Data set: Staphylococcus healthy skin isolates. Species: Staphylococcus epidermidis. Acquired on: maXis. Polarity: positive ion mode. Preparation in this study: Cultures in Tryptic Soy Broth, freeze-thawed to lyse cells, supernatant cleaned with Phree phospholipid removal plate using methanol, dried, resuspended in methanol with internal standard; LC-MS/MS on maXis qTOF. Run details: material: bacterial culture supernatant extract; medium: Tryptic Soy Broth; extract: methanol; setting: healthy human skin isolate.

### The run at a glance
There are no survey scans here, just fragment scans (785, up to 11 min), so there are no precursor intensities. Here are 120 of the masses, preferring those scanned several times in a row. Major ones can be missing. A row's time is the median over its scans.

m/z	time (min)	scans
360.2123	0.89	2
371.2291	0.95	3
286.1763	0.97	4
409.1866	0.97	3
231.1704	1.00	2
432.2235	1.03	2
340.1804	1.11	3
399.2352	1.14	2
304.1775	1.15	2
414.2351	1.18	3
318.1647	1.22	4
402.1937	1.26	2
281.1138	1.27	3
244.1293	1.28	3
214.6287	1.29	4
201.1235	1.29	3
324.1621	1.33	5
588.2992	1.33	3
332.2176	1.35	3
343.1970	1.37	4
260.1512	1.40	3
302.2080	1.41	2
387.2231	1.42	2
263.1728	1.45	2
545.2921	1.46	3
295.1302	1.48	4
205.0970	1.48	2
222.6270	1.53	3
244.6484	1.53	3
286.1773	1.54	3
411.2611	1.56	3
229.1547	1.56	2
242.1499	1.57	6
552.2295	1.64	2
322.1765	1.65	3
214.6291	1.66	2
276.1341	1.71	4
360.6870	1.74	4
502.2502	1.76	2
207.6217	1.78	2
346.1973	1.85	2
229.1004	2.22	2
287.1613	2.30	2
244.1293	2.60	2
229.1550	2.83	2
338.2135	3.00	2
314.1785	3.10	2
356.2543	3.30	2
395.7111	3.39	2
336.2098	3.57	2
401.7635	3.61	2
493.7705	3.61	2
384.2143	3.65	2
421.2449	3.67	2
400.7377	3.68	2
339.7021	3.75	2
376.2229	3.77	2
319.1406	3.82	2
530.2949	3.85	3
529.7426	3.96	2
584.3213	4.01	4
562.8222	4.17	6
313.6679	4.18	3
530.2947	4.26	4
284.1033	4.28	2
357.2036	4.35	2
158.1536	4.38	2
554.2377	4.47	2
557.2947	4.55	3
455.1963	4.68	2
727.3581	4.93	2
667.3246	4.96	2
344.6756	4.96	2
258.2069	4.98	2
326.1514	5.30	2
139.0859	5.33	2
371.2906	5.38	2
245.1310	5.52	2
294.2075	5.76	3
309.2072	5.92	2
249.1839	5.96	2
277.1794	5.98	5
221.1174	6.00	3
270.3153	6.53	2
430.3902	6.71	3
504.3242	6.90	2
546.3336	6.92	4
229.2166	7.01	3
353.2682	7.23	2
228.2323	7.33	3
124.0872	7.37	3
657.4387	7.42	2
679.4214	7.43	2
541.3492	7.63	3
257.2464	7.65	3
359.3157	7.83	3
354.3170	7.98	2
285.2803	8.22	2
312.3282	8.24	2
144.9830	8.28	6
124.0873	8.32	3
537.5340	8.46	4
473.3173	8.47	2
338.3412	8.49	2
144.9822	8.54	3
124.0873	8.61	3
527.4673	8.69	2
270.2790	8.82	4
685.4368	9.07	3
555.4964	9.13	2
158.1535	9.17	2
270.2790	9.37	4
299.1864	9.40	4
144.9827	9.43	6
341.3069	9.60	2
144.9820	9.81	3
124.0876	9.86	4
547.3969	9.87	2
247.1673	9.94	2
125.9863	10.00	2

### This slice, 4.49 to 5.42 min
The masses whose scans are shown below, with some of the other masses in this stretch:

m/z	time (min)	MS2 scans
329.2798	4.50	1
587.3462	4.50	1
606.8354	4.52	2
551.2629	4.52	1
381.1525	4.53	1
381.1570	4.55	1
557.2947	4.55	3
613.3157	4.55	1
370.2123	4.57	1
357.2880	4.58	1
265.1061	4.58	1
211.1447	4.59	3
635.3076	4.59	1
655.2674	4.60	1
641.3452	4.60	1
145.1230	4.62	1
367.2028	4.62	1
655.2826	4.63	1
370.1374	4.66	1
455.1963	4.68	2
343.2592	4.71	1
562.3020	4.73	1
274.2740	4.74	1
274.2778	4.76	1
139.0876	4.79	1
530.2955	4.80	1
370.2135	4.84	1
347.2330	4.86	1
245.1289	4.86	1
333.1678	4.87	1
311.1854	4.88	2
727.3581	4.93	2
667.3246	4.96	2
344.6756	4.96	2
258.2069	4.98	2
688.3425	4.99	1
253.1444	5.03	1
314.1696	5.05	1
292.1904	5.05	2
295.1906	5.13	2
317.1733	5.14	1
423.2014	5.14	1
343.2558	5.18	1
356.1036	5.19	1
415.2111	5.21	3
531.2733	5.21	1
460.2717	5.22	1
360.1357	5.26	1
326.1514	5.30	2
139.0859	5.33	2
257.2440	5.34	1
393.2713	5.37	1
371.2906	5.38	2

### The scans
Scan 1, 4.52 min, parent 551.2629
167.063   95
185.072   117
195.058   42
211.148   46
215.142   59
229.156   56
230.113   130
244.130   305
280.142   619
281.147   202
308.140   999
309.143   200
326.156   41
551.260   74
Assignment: C28H35N6O6+; most likely C28H34N6O6 as [M+H]+. No structure assigned. Class: Carboxylic acids and derivatives.
Peak formulas, by exact mass:
  551.260 C28H35N6O6+ precursor
  244.130 C10H18N3O4+
  230.113 C9H16N3O4+
  215.142 C15H19O+
  211.148 C16H19+
  185.072 C11H9N2O+

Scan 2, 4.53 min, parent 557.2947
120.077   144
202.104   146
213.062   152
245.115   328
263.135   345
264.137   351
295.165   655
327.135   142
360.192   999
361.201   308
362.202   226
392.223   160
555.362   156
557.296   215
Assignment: C29H41N4O7+; most likely C29H40N4O7 as [M+H]+. No structure assigned. A better scan would help confirm this.
Peak formulas, by exact mass:
  557.296 C29H41N4O7+ precursor
  392.223 C25H30NO3+
  327.135 C18H19N2O4+
  295.165 C15H23N2O4+
  264.137 C18H18NO+
  263.135 C9H19N4O5+
  213.062 C7H9N4O4+
  120.077 C3H10N3O2+

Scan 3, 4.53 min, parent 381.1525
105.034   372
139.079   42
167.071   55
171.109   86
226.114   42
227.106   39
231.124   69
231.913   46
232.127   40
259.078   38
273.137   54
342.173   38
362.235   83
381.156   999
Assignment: Unassigned.

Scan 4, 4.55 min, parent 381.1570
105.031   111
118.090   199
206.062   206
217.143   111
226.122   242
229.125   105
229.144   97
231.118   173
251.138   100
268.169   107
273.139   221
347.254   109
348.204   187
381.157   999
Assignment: Not annotated.

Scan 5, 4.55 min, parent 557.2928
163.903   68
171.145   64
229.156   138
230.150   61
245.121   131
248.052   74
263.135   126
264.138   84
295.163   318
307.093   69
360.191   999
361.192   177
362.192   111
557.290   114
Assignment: C29H41N4O7+; most likely C29H40N4O7 as [M+H]+. No structure assigned. A better scan would help confirm this.
Peak formulas, by exact mass:
  557.290 C29H41N4O7+ precursor
  264.138 C18H18NO+
  263.135 C9H19N4O5+
  245.121 C9H17N4O4+
  230.150 C10H20N3O3+

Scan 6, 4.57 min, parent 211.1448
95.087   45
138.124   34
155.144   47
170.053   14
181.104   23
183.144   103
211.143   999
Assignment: The ion is C11H19N2O2+. A better scan would help confirm this.

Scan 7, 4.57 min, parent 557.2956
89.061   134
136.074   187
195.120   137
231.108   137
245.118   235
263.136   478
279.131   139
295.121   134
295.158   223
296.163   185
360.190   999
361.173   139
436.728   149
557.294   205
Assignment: C29H41N4O7+; most likely C29H40N4O7 as [M+H]+. No structure assigned. A better scan would help confirm this.
Peak formulas, by exact mass:
  557.294 C29H41N4O7+ precursor
  360.190 C19H26N3O4+
  245.118 C15H17O3+
  231.108 C8H15N4O4+

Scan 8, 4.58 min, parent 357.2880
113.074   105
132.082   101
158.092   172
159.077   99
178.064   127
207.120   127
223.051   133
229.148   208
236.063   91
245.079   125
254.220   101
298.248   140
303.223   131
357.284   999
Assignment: Best ion formula, uncertain: C18H37N4O3+. A better scan would help confirm this.

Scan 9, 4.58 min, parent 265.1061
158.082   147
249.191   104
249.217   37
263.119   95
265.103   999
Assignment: Best ion formula, uncertain: C12H18NaO5+. This ion alone may not settle the call.

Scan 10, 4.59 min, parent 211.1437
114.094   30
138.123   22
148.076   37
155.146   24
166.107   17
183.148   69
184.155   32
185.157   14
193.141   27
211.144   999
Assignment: Tentatively Cyclo(proline-leucine), CC(C)CC1NC(=O)C2CCCN2C1=O or a related isomer (C11H18N2O2, [M+H]+).

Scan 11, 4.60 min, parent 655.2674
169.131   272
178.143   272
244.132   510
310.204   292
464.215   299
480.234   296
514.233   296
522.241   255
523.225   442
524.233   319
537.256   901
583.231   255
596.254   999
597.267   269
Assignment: Neutral losses: C5H8O4 to 523.225.

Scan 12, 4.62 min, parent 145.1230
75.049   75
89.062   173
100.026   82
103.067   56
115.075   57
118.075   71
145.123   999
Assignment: The ion is C8H17O2+. A better scan would help confirm this.

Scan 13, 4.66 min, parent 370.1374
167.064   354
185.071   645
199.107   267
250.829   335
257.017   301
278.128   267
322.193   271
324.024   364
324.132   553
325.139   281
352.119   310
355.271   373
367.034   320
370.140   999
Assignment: Neutral losses: CH2O2 to 324.132.

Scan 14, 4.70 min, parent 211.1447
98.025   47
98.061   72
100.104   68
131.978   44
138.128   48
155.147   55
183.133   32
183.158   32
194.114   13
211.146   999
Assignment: The ion is C11H19N2O2+. A better scan would help confirm this.

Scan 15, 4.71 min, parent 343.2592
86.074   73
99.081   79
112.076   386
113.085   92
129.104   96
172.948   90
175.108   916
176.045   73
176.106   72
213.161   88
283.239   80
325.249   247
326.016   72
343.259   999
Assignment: Best ion formula, uncertain: C18H35N2O4+. A better scan would help confirm this.
Peak formulas, by exact mass:
  343.259 C18H35N2O4+ precursor
  325.249 C18H33N2O3+ (loss of H2O)
  283.239 C16H31N2O2+ (loss of C2H4O2)
  176.106 C11H14NO+
  175.108 C7H15N2O3+
  129.104 C6H13N2O+
  112.076 C6H10NO+
  99.081 C6H11O+

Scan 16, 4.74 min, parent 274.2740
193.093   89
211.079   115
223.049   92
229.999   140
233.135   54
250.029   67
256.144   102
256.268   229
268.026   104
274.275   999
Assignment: Best ion formula, uncertain: C16H36NO2+. A better scan would help confirm this.

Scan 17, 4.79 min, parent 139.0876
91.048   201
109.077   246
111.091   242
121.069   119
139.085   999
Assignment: C7H11N2O+; most likely C7H10N2O as [M+H]+. No structure assigned. A better scan would help confirm this.
Ranked candidates for C7H10N2O [M+H]+:
  3-ethyl-2-methylimidazole-4-carbaldehyde, CCn1c(C=O)cnc1C (9%)
  N-ethyl-N-pyrrol-1-ylformamide, CCN(C=O)n1cccc1 (3%)
  not listed (88%)
Peak formulas, by exact mass:
  139.085 C7H11N2O+ precursor
  111.091 C6H11N2+ (loss of CO)
  109.077 C6H9N2+ (loss of CH2O)

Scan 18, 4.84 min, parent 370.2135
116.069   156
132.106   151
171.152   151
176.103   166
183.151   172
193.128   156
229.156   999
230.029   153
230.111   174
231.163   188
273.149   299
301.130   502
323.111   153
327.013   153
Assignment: Low-mass fragments fit 116.069 C5H10NO2+.

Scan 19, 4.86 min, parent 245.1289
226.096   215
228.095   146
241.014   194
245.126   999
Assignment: Best ion formula, uncertain: C14H17N2O2+. A better scan would help confirm this.

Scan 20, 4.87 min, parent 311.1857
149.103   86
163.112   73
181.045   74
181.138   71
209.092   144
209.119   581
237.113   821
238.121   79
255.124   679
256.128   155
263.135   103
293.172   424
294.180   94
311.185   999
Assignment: Best ion formula, uncertain: C17H27O5+. A better scan would help confirm this.
Peak formulas, by exact mass:
  311.185 C17H27O5+ precursor
  293.172 C17H25O4+ (loss of H2O)
  255.124 C13H19O5+ (loss of C4H8)
  237.113 C13H17O4+ (loss of C4H10O)
  209.119 C12H17O3+
  163.112 C11H15O+

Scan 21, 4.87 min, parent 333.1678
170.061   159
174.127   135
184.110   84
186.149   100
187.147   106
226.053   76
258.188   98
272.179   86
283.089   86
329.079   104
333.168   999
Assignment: Best ion formula, uncertain: C17H26NaO5+. This ion alone may not settle the call.

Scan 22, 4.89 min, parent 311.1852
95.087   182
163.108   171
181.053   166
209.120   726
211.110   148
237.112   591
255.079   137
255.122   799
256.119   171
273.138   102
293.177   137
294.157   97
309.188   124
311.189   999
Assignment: Neutral losses: NH3 to 294.157, H2O to 293.177, C4H8 to 255.122. Formula candidates: C18H23N4O+, score 0.90. If right, neutral C18H22N4O, [M+H]+. Under C18H23N4O+: assigned product ions: 294.157 C18H20N3O+, 293.177 C18H21N4+, 255.122 C14H15N4O+, 237.112 C14H13N4+.

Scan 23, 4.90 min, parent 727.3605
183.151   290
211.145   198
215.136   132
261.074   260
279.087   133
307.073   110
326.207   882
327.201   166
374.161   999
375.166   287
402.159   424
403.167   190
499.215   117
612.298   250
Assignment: Not annotated.

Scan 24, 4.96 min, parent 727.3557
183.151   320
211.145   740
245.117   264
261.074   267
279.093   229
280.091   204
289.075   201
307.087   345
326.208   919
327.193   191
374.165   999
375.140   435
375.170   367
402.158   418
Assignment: No confident match or formula.

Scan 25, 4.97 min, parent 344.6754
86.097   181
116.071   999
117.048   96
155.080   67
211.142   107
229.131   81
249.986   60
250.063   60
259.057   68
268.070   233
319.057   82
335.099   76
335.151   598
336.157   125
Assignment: Low-mass fragments fit 116.071 C5H10NO2+, 86.097 C5H12N+. Commonly read as 86.097 (leucine or isoleucine immonium), though other structures fit.

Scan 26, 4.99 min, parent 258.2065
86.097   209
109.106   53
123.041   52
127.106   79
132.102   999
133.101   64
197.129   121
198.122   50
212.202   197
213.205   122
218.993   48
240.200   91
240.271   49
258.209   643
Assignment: C14H28NO3+; most likely C14H27NO3 as [M+H]+. No structure assigned. Class: Carboxylic acids and derivatives. A better scan would help confirm this.
Ranked candidates for C14H27NO3 [M+H]+:
  Leu-C8:0, CCCCCCCC(=O)NC(CC(C)C)C(=O)O (6%)
  3-methyl-2-(octanoylamino)pentanoic acid, CCCCCCCC(=O)NC(C(=O)O)C(C)CC (in silico) (4%)
  not listed (90%)
Peak formulas, by exact mass:
  258.209 C14H28NO3+ precursor
  212.202 C13H26NO+ (loss of CH2O2)
  133.101 C10H13+
  132.102 C6H14NO2+
  86.097 C5H12N+

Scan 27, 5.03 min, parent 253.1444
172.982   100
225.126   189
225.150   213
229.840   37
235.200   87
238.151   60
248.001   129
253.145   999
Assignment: Best ion formula, uncertain: C14H21O4+. A better scan would help confirm this.

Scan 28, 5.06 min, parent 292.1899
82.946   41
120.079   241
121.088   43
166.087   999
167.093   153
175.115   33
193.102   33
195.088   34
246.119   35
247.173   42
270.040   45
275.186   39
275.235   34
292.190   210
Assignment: [M+H]+ of C17H25NO3; best candidate, uncertain: Phe-C8:0, CCCCCCCC(=O)NC(Cc1ccccc1)C(=O)O. Class: Carboxylic acids and derivatives.
Ranked candidates for C17H25NO3 [M+H]+:
  Phe-C8:0, CCCCCCCC(=O)NC(Cc1ccccc1)C(=O)O (52%)
  not listed (48%)
Peak formulas, by exact mass:
  292.190 C17H26NO3+ precursor
  166.087 C9H12NO2+
  120.079 C8H10N+

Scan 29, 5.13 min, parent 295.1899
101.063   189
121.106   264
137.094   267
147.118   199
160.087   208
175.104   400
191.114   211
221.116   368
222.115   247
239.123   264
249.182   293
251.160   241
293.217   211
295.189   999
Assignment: The ion is C17H27O4+. A better scan would help confirm this. Much of the strong signal is not assigned to this ion.

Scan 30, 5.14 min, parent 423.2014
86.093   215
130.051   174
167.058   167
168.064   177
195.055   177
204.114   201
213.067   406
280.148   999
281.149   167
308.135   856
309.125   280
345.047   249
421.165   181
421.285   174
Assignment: C23H27N4O4+; most likely C23H26N4O4 as [M+H]+. No structure assigned. Class: Carboxylic acids and derivatives. A better scan would help confirm this.
Ranked candidates for C23H26N4O4 [M+H]+:
  CCC(C)C(NC(=O)c1cc2c(cn1)[nH]c1ccccc12)C(=O)N1CCCC1C(=O)O (17%)
  CC(C)CC(NC(=O)c1cc2c(cn1)[nH]c1ccccc12)C(=O)N1CCCC1C(=O)O (13%)
  not listed (70%)
Peak formulas, by exact mass:
  308.135 C18H18N3O2+
  281.149 C14H21N2O4+
  213.067 C12H9N2O2+
  195.055 C12H7N2O+
  168.064 C8H10NO3+
  130.051 C5H8NO3+

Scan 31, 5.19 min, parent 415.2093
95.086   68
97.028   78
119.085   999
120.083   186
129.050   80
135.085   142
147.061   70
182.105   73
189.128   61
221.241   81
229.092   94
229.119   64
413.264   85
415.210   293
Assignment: Best ion formula, uncertain: C22H32NaO6+. A better scan would help confirm this.
Peak formulas, by exact mass:
  415.210 C22H32NaO6+ precursor
  229.119 C13H18NaO2+
  189.128 C13H17O+
  129.050 C4H10NaO3+
  119.085 C9H11+
  97.028 C5H5O2+
  95.086 C7H11+

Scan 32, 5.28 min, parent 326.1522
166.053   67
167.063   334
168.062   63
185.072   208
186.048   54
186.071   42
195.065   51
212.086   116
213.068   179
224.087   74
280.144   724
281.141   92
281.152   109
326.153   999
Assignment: C18H20N3O3+; most likely C18H19N3O3 as [M+H]+. No structure assigned. A better scan would help confirm this.
Peak formulas, by exact mass:
  326.153 C18H20N3O3+ precursor
  280.144 C17H18N3O+ (loss of CH2O2)
  213.068 C17H9+
  185.072 C11H9N2O+

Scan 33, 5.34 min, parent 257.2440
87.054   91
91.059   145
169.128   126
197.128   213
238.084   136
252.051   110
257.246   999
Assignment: Best ion formula, uncertain: C16H33O2+. A better scan would help confirm this.

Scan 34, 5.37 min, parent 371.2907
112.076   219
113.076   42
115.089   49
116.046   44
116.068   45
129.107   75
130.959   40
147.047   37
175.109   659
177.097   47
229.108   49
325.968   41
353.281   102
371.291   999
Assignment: Best ion formula, uncertain: C20H39N2O4+. A better scan would help confirm this.
Peak formulas, by exact mass:
  371.291 C20H39N2O4+ precursor
  353.281 C20H37N2O3+ (loss of H2O)
  175.109 C7H15N2O3+
  112.076 C6H10NO+

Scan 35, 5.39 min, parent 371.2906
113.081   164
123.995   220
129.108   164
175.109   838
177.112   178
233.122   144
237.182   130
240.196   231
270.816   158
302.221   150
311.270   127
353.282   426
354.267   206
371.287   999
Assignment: Best ion formula, uncertain: C20H39N2O4+. A better scan would help confirm this.
Peak formulas, by exact mass:
  371.287 C20H39N2O4+ precursor
  354.267 C20H36NO4+ (loss of NH3)
  353.282 C20H37N2O3+ (loss of H2O)
  311.270 C18H35N2O2+ (loss of C2H4O2)
  240.196 C14H26NO2+
  175.109 C7H15N2O3+

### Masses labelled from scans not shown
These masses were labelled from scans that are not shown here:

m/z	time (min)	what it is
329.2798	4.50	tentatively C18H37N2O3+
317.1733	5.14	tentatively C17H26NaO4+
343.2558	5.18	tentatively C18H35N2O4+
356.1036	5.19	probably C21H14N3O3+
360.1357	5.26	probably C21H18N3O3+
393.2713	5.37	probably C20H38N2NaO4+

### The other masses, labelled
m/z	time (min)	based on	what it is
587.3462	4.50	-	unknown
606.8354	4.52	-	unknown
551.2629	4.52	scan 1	probably C28H34N6O6 [M+H]+
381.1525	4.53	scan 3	unknown
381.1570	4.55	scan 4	unknown
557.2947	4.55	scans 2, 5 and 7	probably C29H40N4O7 [M+H]+
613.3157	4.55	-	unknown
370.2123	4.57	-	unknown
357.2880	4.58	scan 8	tentatively C18H37N4O3+
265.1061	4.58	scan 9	tentatively C12H18NaO5+
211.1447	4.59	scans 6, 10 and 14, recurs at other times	tentatively Cyclo(proline-leucine) or an isomer, C11H18N2O2 [M+H]+ (perhaps background, or a peak's tail)
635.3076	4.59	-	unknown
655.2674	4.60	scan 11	unknown
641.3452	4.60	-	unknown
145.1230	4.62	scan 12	probably C8H17O2+
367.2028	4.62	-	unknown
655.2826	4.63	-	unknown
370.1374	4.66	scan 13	unknown
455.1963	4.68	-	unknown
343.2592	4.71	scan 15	tentatively C18H35N2O4+
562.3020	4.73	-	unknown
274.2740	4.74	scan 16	tentatively C16H36NO2+
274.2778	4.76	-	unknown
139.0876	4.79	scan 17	probably C7H10N2O [M+H]+
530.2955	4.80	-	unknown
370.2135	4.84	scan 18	unknown
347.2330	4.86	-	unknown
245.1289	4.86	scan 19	tentatively C14H17N2O2+
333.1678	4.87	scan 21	tentatively C17H26NaO5+
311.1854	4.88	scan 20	tentatively C17H27O5+
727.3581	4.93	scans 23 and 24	unknown
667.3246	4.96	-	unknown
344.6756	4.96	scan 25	unknown
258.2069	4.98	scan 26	probably C14H27NO3 [M+H]+
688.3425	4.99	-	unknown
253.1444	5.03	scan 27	tentatively C14H21O4+
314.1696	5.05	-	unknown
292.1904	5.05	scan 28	tentatively Phe-C8:0, C17H25NO3 [M+H]+
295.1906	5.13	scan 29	probably C17H27O4+ (the spectrum may be mixed)
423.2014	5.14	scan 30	probably C23H26N4O4 [M+H]+
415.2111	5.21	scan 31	tentatively C22H32NaO6+
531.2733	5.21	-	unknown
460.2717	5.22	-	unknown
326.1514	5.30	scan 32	probably C18H19N3O3 [M+H]+
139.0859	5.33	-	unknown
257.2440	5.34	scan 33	tentatively C16H33O2+
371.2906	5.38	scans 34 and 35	tentatively C20H39N2O4+